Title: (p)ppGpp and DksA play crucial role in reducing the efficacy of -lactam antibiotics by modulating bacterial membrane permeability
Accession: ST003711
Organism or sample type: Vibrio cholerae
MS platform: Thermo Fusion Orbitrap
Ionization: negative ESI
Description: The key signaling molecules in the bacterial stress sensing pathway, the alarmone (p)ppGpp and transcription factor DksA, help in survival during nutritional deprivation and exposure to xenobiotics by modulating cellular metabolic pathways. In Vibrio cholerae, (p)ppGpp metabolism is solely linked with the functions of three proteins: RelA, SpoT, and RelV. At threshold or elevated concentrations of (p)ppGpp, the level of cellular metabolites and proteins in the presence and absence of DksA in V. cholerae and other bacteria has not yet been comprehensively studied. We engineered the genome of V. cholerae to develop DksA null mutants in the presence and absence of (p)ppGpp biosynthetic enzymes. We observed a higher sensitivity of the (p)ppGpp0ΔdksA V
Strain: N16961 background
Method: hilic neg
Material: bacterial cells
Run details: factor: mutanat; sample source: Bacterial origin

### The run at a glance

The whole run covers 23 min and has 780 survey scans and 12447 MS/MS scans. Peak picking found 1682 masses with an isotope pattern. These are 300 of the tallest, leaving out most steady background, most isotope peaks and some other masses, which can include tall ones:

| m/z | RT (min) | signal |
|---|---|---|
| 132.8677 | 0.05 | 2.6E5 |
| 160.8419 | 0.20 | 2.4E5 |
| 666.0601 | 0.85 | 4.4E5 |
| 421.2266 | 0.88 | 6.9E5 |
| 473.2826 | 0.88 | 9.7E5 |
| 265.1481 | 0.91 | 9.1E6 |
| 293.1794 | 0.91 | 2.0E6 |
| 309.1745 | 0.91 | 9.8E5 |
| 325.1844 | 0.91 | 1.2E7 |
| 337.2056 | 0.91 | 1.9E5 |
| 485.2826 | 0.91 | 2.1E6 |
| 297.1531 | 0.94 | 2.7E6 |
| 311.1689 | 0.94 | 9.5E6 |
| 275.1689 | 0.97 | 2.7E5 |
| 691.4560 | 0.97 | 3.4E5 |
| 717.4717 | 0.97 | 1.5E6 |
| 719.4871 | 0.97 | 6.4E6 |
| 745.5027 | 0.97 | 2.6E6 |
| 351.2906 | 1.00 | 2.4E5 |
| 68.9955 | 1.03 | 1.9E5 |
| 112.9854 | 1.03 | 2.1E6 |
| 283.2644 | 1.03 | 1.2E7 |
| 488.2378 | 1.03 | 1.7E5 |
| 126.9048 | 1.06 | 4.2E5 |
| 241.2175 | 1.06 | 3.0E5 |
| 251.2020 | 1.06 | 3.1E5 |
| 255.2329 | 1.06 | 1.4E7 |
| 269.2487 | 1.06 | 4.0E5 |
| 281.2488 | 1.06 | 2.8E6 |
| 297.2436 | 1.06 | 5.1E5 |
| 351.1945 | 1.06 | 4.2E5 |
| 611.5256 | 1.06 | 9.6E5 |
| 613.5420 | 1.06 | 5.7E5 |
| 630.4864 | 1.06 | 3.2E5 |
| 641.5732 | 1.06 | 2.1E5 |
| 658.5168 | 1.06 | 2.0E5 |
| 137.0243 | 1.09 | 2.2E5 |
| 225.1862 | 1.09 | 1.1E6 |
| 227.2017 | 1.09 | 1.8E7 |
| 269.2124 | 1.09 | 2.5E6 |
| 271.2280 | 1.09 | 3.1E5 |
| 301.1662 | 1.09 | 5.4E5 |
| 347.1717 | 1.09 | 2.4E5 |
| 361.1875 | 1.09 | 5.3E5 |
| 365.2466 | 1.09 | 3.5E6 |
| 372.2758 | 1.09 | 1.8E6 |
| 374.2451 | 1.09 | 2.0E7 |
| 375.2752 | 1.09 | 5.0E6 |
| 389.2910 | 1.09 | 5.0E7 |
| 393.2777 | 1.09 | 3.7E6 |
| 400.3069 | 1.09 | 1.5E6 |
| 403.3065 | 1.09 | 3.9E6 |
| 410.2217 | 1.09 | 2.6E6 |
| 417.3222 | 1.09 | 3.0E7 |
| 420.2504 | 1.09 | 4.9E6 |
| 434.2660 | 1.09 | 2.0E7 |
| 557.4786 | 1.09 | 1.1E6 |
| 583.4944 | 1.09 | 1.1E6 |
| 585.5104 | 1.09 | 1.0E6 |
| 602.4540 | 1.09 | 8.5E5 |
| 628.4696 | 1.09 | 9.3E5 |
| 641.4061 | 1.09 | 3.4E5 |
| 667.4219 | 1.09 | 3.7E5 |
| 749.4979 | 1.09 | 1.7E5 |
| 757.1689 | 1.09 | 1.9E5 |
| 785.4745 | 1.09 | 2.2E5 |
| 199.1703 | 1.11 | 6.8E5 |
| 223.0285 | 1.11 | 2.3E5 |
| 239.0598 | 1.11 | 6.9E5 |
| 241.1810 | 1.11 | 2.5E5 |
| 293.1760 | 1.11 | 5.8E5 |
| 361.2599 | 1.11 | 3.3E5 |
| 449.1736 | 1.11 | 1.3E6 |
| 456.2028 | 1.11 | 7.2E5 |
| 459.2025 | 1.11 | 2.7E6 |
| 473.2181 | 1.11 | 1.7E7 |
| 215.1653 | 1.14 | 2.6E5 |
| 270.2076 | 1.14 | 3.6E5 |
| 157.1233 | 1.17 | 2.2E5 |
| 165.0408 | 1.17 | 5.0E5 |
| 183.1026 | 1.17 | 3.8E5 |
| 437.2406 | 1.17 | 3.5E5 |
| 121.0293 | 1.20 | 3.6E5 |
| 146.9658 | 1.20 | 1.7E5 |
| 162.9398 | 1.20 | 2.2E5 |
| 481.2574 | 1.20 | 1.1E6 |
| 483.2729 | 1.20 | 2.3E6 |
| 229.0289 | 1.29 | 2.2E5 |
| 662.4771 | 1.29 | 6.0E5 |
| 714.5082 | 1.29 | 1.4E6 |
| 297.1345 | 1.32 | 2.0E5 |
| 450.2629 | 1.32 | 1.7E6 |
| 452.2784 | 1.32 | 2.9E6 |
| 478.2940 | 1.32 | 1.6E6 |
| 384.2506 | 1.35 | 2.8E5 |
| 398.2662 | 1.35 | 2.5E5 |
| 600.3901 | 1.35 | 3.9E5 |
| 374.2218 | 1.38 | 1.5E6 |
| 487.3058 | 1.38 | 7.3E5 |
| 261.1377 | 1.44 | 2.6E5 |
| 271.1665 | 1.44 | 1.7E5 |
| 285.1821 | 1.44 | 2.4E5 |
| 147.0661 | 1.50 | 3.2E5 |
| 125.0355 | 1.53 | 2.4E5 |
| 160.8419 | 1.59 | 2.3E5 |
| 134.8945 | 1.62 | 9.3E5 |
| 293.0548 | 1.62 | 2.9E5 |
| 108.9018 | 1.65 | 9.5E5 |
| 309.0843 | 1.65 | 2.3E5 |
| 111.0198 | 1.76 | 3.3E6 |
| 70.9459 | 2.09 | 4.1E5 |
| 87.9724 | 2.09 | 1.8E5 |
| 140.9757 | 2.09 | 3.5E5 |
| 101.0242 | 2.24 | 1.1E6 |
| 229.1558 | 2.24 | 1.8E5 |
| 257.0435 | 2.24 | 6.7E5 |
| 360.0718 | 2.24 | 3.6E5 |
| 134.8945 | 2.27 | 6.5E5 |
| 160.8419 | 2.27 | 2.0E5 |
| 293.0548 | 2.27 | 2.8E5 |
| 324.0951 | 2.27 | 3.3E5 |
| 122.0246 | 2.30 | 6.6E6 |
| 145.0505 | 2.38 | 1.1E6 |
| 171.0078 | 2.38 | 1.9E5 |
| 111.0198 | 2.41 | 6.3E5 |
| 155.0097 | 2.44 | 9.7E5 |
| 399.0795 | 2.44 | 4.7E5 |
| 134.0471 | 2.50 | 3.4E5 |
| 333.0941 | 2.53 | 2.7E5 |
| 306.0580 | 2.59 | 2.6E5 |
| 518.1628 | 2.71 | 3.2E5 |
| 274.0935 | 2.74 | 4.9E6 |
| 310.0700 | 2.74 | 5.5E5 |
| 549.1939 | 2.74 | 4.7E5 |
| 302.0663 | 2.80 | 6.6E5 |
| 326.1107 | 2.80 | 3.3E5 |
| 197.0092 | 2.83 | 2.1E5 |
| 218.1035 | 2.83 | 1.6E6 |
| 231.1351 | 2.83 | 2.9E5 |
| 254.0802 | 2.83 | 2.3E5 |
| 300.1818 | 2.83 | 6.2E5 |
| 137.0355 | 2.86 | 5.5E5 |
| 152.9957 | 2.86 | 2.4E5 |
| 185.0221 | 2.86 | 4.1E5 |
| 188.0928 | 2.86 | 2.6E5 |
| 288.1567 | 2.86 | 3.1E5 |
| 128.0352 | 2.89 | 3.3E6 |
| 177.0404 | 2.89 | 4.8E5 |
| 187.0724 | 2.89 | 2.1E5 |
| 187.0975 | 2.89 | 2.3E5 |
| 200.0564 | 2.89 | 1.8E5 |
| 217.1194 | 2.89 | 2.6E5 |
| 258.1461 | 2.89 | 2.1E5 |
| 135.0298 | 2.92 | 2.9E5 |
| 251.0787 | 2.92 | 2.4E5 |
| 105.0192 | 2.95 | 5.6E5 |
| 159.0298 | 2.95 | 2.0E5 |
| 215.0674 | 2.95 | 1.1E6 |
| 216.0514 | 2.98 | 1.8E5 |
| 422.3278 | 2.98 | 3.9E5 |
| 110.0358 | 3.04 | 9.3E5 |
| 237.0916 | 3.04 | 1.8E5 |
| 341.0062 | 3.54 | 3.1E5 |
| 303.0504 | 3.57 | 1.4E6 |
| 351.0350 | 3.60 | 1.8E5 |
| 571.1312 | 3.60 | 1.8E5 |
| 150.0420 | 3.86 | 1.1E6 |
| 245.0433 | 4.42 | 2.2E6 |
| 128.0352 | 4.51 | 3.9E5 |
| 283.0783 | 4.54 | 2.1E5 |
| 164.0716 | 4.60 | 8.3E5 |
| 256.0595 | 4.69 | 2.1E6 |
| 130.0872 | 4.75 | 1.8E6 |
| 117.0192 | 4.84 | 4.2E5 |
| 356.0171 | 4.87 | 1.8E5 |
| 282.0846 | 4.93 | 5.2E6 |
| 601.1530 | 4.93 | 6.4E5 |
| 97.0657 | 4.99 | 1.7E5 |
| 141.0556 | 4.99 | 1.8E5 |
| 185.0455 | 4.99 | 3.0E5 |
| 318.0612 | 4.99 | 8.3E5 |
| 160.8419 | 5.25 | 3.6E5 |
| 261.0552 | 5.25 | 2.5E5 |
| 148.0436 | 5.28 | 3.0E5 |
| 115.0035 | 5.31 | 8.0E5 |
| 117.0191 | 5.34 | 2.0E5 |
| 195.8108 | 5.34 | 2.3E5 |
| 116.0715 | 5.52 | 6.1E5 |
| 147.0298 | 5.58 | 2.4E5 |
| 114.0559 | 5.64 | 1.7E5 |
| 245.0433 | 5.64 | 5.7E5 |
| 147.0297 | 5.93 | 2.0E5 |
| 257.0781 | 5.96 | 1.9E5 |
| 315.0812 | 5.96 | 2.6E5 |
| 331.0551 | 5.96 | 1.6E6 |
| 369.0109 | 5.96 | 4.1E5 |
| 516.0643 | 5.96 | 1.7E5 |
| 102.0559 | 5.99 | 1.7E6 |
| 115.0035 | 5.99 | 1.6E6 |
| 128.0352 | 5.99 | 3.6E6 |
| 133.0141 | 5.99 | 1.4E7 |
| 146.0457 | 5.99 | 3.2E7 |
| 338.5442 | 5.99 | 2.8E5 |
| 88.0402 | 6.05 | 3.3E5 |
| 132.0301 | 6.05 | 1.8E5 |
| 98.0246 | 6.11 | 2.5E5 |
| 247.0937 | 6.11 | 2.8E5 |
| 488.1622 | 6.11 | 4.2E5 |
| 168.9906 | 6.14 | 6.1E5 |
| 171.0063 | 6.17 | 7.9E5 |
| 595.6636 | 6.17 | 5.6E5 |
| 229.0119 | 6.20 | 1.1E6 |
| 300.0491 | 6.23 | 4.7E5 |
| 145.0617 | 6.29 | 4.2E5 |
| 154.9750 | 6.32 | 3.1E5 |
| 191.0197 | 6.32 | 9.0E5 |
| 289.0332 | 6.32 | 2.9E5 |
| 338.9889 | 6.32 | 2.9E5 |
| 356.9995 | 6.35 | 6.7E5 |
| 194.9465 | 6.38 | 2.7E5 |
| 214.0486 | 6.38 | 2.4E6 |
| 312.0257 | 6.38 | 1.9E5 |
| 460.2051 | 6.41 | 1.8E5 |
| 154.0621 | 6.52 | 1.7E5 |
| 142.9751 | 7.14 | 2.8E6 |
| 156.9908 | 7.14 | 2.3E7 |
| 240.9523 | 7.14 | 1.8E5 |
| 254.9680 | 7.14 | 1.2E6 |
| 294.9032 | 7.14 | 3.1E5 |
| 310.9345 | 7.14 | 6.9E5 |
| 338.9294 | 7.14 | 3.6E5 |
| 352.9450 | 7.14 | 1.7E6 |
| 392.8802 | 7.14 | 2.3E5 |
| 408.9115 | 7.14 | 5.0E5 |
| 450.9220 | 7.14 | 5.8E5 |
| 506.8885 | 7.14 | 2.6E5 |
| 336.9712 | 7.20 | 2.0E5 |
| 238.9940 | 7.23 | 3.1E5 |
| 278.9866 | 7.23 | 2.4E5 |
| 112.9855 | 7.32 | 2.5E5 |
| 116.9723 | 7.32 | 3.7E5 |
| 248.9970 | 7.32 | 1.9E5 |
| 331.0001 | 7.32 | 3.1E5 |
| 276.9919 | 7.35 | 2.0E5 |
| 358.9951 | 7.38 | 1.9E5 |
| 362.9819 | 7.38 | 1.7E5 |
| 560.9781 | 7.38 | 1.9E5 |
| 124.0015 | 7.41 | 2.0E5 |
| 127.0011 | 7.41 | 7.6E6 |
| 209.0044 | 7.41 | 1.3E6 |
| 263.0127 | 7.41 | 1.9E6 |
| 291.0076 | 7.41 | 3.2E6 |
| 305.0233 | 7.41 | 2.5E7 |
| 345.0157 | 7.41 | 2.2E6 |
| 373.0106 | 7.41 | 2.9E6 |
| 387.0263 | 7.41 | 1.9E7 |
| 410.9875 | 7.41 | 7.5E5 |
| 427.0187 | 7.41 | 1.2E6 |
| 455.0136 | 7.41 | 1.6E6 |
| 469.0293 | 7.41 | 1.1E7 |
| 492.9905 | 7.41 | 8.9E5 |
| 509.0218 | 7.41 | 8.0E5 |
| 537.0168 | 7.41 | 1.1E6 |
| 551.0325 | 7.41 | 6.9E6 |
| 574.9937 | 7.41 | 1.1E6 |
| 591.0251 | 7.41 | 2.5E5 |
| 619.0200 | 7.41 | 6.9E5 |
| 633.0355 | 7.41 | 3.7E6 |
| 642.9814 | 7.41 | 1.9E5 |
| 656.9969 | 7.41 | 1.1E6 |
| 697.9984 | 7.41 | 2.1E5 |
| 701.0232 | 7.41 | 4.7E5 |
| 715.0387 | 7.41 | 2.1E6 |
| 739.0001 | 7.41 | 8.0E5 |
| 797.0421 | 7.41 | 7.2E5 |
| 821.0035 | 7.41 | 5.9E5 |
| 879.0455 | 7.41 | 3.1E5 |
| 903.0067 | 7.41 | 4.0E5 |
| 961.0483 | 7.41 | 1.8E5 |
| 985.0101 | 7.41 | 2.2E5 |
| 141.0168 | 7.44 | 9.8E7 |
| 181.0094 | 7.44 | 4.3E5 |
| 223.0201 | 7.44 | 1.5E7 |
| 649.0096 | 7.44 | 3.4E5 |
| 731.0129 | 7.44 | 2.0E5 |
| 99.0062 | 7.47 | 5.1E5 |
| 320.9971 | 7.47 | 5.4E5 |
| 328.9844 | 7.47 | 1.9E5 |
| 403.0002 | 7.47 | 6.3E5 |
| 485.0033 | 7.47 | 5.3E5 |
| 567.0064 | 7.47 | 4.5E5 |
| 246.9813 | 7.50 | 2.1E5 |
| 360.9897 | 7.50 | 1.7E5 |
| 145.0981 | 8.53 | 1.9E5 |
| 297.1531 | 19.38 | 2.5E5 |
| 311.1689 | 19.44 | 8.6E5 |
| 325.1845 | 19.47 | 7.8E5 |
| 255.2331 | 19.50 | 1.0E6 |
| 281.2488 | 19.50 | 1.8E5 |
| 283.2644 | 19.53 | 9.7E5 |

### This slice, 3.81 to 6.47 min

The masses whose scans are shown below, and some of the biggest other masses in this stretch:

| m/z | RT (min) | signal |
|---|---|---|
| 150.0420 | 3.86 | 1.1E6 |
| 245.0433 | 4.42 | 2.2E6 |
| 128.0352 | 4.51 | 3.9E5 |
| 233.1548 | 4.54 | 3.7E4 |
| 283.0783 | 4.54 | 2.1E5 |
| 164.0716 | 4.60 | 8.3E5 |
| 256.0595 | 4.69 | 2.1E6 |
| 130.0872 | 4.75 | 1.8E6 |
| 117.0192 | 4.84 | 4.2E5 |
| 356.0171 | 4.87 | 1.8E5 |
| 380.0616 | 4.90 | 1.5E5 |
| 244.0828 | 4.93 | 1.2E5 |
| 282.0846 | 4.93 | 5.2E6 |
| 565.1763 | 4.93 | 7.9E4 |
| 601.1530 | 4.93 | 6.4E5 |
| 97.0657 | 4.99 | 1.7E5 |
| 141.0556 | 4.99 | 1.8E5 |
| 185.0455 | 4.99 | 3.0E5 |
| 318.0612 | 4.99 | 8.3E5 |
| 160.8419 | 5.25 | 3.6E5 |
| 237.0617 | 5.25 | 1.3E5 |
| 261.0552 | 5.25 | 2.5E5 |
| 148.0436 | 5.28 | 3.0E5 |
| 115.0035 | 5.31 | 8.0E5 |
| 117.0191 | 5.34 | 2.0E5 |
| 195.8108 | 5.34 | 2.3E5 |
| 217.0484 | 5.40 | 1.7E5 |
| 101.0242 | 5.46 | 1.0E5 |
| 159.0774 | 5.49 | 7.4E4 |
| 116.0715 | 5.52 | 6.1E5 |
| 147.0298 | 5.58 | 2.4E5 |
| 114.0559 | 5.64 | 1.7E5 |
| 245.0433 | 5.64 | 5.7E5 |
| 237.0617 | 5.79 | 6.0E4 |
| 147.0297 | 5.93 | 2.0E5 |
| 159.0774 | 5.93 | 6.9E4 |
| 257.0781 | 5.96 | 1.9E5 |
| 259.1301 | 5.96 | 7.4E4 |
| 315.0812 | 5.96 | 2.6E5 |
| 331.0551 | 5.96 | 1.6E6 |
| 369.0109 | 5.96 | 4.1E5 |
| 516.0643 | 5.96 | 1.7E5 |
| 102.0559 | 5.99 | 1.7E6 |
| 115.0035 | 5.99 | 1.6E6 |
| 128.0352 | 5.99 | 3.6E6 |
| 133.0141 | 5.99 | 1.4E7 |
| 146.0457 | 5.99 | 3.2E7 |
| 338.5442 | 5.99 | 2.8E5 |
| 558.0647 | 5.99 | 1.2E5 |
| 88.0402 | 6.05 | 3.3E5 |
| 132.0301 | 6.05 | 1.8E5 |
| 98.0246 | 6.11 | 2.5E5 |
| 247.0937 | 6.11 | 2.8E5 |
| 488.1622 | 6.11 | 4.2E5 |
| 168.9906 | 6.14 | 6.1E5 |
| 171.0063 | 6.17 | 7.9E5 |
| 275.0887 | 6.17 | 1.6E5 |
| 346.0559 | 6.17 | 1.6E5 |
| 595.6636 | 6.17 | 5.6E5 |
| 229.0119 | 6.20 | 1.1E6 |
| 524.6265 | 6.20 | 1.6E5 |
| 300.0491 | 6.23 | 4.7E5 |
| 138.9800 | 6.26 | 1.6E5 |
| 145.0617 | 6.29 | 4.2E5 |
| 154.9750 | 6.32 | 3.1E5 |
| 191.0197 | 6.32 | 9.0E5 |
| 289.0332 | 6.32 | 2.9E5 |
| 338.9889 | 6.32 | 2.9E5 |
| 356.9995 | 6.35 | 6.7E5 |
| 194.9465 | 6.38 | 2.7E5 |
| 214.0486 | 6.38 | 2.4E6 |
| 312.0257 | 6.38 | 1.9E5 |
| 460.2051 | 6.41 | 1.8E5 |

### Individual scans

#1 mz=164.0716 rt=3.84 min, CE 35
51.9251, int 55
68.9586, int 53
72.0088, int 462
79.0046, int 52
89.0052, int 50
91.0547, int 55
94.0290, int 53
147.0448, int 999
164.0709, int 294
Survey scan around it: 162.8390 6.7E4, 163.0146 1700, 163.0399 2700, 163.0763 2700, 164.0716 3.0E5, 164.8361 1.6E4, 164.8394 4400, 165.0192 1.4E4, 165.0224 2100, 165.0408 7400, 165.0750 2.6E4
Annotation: [M-H]- of C9H11NO2: Phenylalanine, NC(Cc1ccccc1)C(=O)O.
Structure candidates for C9H11NO2 [M-H]-, most likely first:
Phenylalanine, NC(Cc1ccccc1)C(=O)O (0.96)
not listed (0.04)

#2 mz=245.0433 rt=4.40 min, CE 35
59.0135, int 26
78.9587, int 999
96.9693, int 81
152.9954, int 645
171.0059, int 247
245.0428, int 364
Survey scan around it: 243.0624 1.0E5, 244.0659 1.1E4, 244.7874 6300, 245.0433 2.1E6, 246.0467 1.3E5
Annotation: Ion formula C6H14O8P-; adduct and structure open.

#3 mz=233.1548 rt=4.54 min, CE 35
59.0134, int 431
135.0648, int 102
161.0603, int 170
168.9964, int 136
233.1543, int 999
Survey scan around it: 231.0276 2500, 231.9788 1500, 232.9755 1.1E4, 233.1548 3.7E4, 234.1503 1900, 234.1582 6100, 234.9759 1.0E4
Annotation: Ion formula C15H21O2-; adduct and structure open.

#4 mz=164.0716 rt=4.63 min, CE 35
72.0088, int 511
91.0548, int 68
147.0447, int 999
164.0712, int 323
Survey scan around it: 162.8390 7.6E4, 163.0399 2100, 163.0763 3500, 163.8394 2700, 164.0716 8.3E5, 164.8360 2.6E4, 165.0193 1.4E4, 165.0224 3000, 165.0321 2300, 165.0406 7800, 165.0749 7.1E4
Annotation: [M-H]- of C9H11NO2: Phenylalanine, NC(Cc1ccccc1)C(=O)O.
Structure candidates for C9H11NO2 [M-H]-, most likely first:
Phenylalanine, NC(Cc1ccccc1)C(=O)O (0.97)
not listed (0.03)

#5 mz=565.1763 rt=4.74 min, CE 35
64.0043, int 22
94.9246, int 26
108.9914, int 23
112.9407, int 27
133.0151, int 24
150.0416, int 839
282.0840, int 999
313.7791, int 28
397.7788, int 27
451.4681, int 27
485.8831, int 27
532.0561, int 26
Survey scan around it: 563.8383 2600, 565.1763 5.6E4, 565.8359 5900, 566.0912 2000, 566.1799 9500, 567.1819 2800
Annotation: Ion formula C20H25N10O10-; adduct and structure open.

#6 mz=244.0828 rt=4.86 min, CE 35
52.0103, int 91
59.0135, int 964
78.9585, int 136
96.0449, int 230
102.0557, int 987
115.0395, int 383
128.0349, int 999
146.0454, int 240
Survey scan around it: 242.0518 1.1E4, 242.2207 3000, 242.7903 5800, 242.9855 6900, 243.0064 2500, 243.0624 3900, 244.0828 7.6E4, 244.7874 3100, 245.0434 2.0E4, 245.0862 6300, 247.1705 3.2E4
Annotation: Ion formula C10H14NO6-; adduct and structure open. Likely class: Carboxylic acids and derivatives.

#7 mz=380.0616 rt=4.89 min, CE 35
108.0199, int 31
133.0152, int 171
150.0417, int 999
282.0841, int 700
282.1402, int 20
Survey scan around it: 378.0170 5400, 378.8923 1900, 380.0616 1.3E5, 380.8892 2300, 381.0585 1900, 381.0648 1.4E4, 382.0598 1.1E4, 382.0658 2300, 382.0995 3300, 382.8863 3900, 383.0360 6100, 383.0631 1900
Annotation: Ion C10H15N5O9P-; neutral C10H16N5O9P, RDBE 6; structure open.

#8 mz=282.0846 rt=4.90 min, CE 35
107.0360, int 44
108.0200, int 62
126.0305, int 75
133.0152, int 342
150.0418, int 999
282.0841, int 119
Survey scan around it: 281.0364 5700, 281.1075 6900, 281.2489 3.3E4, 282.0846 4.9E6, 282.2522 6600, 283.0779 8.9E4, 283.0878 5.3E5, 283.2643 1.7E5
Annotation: [M-H]-, C10H13N5O5, Nc1nc(=O)c2ncn(C3OC(CO)C(O)C3O)c2[nH]1, Guanosine [level 2]

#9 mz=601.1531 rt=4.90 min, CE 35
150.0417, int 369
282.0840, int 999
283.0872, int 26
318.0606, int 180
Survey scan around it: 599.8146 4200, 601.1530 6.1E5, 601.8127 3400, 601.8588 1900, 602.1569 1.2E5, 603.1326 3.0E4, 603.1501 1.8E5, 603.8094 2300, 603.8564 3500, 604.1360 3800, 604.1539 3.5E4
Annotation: Ion formula C20H26ClN10O10-; adduct and structure open. This ion alone may not settle the call.

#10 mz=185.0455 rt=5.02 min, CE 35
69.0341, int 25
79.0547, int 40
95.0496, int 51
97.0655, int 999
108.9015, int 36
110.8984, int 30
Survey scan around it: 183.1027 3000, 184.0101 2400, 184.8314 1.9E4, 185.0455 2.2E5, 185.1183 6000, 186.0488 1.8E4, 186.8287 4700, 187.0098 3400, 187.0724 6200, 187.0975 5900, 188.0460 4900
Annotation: C8H9O5-; most likely C8H10O5 as [M-H]-. No structure assigned.
Structure candidates for C8H10O5 [M-H]-, most likely first:
3-(2-hydroxy-4-methyl-5-oxo-2H-furan-3-yl)propanoic acid, CC1=C(CCC(=O)O)C(O)OC1=O (0.10)
not listed (0.90)

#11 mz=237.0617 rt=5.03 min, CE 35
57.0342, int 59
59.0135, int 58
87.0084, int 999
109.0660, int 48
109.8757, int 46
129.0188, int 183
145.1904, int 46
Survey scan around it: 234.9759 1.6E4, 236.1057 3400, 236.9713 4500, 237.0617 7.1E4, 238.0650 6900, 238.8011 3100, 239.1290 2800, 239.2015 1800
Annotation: Ion formula C8H13O8-; adduct and structure open.

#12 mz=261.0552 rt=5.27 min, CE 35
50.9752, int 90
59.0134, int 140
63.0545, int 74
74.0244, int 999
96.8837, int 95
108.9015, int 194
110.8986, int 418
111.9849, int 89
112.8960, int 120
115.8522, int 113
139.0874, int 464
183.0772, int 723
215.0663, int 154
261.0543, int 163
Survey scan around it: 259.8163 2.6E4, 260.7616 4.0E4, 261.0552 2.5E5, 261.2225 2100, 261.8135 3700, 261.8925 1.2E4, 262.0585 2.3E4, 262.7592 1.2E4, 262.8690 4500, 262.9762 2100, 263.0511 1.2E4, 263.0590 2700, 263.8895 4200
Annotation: C9H13N2O5S-; most likely C9H14N2O5S as [M-H]-. No structure assigned.
Structure candidates for C9H14N2O5S [M-H]-, most likely first:
O=C(O)CNC(=O)C1CCSCC(C(=O)O)N1 (in silico) (0.13)
O=C(O)C(CS)NC(=O)C1CCCN1C(=O)O (in silico) (0.04)
not listed (0.83)

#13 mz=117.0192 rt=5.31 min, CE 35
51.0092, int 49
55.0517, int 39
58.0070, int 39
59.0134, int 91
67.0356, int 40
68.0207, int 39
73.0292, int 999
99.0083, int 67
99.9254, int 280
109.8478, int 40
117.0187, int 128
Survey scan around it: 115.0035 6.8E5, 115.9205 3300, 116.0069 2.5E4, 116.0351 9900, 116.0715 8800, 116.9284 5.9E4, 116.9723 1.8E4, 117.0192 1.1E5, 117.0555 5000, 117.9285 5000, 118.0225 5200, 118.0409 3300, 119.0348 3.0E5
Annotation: Ion formula C4H5O4-; adduct and structure open.

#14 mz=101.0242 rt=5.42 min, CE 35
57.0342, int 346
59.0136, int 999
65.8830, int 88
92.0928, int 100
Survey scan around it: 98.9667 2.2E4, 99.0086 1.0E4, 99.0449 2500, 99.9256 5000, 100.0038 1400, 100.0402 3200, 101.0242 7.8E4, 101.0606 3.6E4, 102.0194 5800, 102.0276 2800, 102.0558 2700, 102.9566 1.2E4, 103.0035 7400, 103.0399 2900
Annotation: Ion formula C4H5O3-; adduct and structure open. Possibly formed in the source.

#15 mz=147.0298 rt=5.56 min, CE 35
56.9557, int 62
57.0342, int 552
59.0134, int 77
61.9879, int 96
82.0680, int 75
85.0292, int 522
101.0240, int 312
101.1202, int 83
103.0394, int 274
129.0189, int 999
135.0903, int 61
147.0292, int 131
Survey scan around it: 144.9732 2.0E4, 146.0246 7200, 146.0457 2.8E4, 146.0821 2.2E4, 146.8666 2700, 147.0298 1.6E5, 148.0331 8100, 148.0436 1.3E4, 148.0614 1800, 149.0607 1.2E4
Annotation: [M-H]- of 2-Hydroxyglutaric acid (C5H8O5); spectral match. O=C(O)CCC(O)C(=O)O Could also be 3-Hydroxyglutaric acid (O=C(O)CC(O)CC(=O)O).

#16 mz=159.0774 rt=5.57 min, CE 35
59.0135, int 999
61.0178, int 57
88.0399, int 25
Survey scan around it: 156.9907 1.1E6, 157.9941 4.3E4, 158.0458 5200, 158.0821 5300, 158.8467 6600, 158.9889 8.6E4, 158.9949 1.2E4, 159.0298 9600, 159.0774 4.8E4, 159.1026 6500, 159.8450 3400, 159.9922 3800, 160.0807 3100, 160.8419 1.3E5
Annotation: Ion formula C6H11N2O3-; adduct and structure open.

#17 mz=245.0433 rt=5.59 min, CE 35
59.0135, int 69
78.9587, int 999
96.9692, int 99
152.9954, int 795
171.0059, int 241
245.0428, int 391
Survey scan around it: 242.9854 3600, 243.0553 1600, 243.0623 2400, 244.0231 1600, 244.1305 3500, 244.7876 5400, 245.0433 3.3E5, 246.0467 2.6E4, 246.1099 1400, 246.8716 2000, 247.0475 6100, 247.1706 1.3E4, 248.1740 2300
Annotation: Ion formula C6H14O8P-; adduct and structure open.

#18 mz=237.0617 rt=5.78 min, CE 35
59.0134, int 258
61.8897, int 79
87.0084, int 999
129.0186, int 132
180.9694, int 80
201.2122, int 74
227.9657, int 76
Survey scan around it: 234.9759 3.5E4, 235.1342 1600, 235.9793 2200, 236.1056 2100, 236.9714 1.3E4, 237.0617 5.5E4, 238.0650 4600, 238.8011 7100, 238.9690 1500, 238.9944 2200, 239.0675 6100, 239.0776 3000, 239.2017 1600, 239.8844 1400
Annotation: Ion formula C8H13O8-; adduct and structure open.
Structure candidates for C8H14O8 [M-H]-, most likely first:
3-Deoxy-manno-oct-2-ulosonic acid, O=C(O)C1(O)CC(O)C(O)C(C(O)CO)O1 (0.31)
O=C(O)C(=O)CC(O)C(O)C(O)C(O)CO (0.25)
not listed (0.44)

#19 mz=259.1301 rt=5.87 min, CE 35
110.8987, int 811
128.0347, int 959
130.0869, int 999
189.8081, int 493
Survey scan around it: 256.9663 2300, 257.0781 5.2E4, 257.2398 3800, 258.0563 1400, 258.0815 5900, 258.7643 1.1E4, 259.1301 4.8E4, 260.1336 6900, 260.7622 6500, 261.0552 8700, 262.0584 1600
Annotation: Ion formula C11H19N2O5-; adduct and structure open.

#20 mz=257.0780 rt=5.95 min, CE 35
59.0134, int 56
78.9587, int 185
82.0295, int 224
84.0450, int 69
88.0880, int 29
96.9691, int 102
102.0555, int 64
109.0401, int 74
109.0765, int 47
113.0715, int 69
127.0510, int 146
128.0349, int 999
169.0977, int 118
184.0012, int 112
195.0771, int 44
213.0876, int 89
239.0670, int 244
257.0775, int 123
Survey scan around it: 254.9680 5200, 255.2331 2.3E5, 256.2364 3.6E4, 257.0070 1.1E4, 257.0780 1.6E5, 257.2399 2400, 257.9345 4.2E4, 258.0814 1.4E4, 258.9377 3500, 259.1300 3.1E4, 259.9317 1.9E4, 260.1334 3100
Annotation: Ion formula C10H13N2O6-; adduct and structure open.

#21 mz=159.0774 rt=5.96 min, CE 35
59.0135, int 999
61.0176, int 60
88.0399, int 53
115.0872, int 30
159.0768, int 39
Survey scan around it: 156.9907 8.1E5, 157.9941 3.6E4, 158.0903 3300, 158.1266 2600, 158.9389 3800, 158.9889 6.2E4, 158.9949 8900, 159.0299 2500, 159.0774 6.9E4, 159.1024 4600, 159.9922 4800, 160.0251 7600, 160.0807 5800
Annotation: Ion formula C6H11N2O3-; adduct and structure open.

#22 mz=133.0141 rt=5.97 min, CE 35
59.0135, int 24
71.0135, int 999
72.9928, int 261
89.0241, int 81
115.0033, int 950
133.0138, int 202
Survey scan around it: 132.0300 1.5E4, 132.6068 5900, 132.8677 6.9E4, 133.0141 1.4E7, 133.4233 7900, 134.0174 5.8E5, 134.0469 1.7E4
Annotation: Ion formula C4H5O5-; adduct and structure open.

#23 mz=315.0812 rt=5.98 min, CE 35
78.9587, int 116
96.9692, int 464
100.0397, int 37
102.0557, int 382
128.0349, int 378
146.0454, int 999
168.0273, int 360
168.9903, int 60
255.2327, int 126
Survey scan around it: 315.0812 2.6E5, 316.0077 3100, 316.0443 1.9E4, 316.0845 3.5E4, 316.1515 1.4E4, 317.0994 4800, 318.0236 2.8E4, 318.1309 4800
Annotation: Ion formula C10H16N2NaO8-; adduct and structure open. This ion alone may not settle the call.

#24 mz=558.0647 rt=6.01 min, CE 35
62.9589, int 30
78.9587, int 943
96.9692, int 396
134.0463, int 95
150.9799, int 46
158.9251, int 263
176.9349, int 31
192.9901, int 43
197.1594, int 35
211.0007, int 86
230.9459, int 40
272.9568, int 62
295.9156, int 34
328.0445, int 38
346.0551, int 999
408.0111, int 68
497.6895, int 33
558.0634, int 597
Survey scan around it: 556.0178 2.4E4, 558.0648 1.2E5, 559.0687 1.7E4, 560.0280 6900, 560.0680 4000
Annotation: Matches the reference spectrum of Adenosine 5'-diphosphoribose. Formula C15H23N5O14P2, ion [M-H]-, structure Nc1ncnc2c1ncn2C1OC(COP(=O)(O)OP(=O)(O)OCC2OC(O)C(O)C2O)C(O)C1O. Ambiguous: Nc1ncnc2c1ncn2C1OC(COP(=O)(O)OP(=O)(O)OCC(O)C(O)C(O)C=O)C(O)C1O fits too.

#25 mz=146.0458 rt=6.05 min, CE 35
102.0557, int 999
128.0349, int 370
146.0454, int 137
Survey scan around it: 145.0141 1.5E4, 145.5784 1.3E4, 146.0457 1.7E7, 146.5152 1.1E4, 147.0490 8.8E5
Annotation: Ion formula C5H8NO4-; adduct and structure open. Likely class: Carboxylic acids and derivatives.

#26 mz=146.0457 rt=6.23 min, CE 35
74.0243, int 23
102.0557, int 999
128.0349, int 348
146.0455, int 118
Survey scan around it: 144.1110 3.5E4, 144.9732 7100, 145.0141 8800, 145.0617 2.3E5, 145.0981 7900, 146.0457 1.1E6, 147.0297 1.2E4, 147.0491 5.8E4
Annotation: Ion formula C5H8NO4-; adduct and structure open. Likely class: Carboxylic acids and derivatives.

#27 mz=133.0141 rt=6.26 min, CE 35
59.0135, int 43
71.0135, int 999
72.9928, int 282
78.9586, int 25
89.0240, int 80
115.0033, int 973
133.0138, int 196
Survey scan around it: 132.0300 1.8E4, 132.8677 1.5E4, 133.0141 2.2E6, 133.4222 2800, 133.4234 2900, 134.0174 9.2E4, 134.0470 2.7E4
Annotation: Ion formula C4H5O5-; adduct and structure open.

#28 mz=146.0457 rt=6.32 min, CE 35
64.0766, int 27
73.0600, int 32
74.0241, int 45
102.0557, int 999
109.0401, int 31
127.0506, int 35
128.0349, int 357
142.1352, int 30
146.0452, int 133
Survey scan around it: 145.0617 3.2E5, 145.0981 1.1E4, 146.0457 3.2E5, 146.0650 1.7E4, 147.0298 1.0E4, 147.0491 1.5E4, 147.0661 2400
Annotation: Ion formula C5H8NO4-; adduct and structure open. Likely class: Carboxylic acids and derivatives.

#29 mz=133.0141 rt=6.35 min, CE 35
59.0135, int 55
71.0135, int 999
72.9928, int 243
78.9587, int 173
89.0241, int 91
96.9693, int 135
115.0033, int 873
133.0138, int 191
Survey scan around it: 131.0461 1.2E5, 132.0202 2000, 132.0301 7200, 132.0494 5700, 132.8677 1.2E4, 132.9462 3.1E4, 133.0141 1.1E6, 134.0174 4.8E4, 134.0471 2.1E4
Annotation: Ion formula C4H5O5-; adduct and structure open.

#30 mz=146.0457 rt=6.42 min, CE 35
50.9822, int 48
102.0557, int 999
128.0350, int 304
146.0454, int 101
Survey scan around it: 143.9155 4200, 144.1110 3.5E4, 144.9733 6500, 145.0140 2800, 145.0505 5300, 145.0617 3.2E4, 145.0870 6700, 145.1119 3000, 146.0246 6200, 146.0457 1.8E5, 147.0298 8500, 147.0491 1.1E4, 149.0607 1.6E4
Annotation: C5H8NO4-; most likely C5H9NO4 as [M-H]-. No structure assigned.
Structure candidates for C5H9NO4 [M-H]-, most likely first:
glutamic acid, NC(CCC(=O)O)C(=O)O (0.32)
not listed (0.68)

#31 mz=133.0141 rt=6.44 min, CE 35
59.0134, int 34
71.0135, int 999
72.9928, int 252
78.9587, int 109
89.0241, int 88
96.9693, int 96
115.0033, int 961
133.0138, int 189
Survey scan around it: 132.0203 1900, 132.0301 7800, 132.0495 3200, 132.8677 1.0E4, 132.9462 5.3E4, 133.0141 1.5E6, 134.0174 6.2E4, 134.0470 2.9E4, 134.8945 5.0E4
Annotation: Ion formula C4H5O5-; adduct and structure open.

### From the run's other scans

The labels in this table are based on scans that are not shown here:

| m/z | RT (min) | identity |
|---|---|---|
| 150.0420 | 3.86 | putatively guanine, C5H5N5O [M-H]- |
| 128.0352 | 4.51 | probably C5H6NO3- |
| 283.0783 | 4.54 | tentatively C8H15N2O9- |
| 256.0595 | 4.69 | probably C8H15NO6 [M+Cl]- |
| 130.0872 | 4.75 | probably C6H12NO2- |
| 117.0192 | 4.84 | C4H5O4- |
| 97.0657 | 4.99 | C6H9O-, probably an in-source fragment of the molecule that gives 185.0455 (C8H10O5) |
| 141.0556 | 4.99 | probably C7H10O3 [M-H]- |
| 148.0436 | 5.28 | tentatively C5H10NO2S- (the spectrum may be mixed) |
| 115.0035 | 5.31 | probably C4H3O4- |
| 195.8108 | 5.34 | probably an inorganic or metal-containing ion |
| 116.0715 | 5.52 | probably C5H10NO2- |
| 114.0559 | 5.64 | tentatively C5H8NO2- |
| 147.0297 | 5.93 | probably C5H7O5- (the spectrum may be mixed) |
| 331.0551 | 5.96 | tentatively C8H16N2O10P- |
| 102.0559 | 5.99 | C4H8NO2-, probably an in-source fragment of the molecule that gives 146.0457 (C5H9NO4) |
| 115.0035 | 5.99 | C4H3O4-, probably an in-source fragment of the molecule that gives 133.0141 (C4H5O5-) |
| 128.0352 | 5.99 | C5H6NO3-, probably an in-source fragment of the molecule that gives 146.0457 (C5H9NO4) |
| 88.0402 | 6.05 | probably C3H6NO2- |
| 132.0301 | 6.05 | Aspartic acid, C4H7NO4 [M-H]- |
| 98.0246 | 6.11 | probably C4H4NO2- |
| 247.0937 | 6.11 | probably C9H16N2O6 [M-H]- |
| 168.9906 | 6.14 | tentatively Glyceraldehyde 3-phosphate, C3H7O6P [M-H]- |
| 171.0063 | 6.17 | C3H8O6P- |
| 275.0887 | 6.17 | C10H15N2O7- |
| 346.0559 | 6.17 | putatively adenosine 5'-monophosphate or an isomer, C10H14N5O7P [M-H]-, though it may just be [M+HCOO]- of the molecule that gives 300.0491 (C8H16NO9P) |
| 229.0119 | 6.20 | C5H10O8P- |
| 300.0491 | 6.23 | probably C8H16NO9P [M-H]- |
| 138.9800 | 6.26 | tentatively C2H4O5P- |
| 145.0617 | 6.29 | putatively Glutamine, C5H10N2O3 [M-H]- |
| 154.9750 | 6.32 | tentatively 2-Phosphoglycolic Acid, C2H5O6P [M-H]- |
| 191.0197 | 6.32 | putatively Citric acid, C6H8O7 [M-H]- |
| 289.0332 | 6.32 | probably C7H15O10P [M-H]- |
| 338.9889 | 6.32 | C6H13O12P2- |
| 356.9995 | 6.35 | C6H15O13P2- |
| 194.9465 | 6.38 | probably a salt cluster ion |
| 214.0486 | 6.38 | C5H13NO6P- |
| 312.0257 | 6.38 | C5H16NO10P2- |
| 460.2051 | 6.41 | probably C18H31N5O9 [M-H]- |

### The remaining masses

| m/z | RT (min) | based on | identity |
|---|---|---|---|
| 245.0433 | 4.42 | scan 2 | C6H14O8P- |
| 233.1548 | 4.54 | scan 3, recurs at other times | C15H21O2- (perhaps background, or a peak's tail) |
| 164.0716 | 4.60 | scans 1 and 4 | Phenylalanine, C9H11NO2 [M-H]- |
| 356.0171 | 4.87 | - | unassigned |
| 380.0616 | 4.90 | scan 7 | C10H15N5O9P- |
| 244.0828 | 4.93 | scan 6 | C10H14NO6- |
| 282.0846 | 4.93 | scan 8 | putatively Guanosine, C10H13N5O5 [M-H]- |
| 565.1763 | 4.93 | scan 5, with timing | probably [2M-H]- of the molecule that gives 282.0846 (putatively Guanosine) |
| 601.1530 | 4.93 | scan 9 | probably C20H26ClN10O10- |
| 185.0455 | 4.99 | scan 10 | probably C8H10O5 [M-H]- |
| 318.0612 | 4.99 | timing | probably [M+Cl]- of the molecule that gives 282.0846 (putatively Guanosine) |
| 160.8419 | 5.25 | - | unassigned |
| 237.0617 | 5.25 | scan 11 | C8H13O8- |
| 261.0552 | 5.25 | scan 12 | probably C9H14N2O5S [M-H]- |
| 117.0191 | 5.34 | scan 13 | C4H5O4- |
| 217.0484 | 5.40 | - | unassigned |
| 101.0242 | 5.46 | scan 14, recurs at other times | C4H5O3- (perhaps background, or a peak's tail) |
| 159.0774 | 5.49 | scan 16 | C6H11N2O3- |
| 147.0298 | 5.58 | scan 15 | putatively 2-Hydroxyglutaric acid or an isomer, C5H8O5 [M-H]- |
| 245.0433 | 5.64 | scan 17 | C6H14O8P- |
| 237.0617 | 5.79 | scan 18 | C8H13O8- |
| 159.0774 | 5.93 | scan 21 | C6H11N2O3- |
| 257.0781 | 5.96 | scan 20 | C10H13N2O6- |
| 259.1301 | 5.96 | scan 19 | C11H19N2O5- |
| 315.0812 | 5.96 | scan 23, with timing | probably [2M+Na-2H]- of the molecule that gives 146.0457 (C5H9NO4) |
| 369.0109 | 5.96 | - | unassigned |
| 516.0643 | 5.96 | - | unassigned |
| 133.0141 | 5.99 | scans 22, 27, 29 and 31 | C4H5O5- |
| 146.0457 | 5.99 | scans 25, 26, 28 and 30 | probably C5H9NO4 [M-H]- |
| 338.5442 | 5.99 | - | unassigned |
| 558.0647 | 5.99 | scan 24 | putatively Adenosine 5'-diphosphoribose or an isomer, C15H23N5O14P2 [M-H]- |
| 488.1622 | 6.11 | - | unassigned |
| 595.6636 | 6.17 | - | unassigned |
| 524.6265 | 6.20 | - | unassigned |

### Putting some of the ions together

- At 4.93 min, 3 masses probably come from one molecule, putatively Guanosine (C10H13N5O5): 282.0846 [M-H]-, 318.0612 [M+Cl]- and 565.1763 [2M-H]-.
- At 4.99 min, 2 masses probably come from one molecule, C8H10O5: 185.0455 [M-H]- and 97.0657 fragment.
- At 5.99 min, 4 masses probably come from one molecule, C5H9NO4: 146.0457 [M-H]-, 315.0812 [2M+Na-2H]-, 102.0559 fragment and 128.0352 fragment.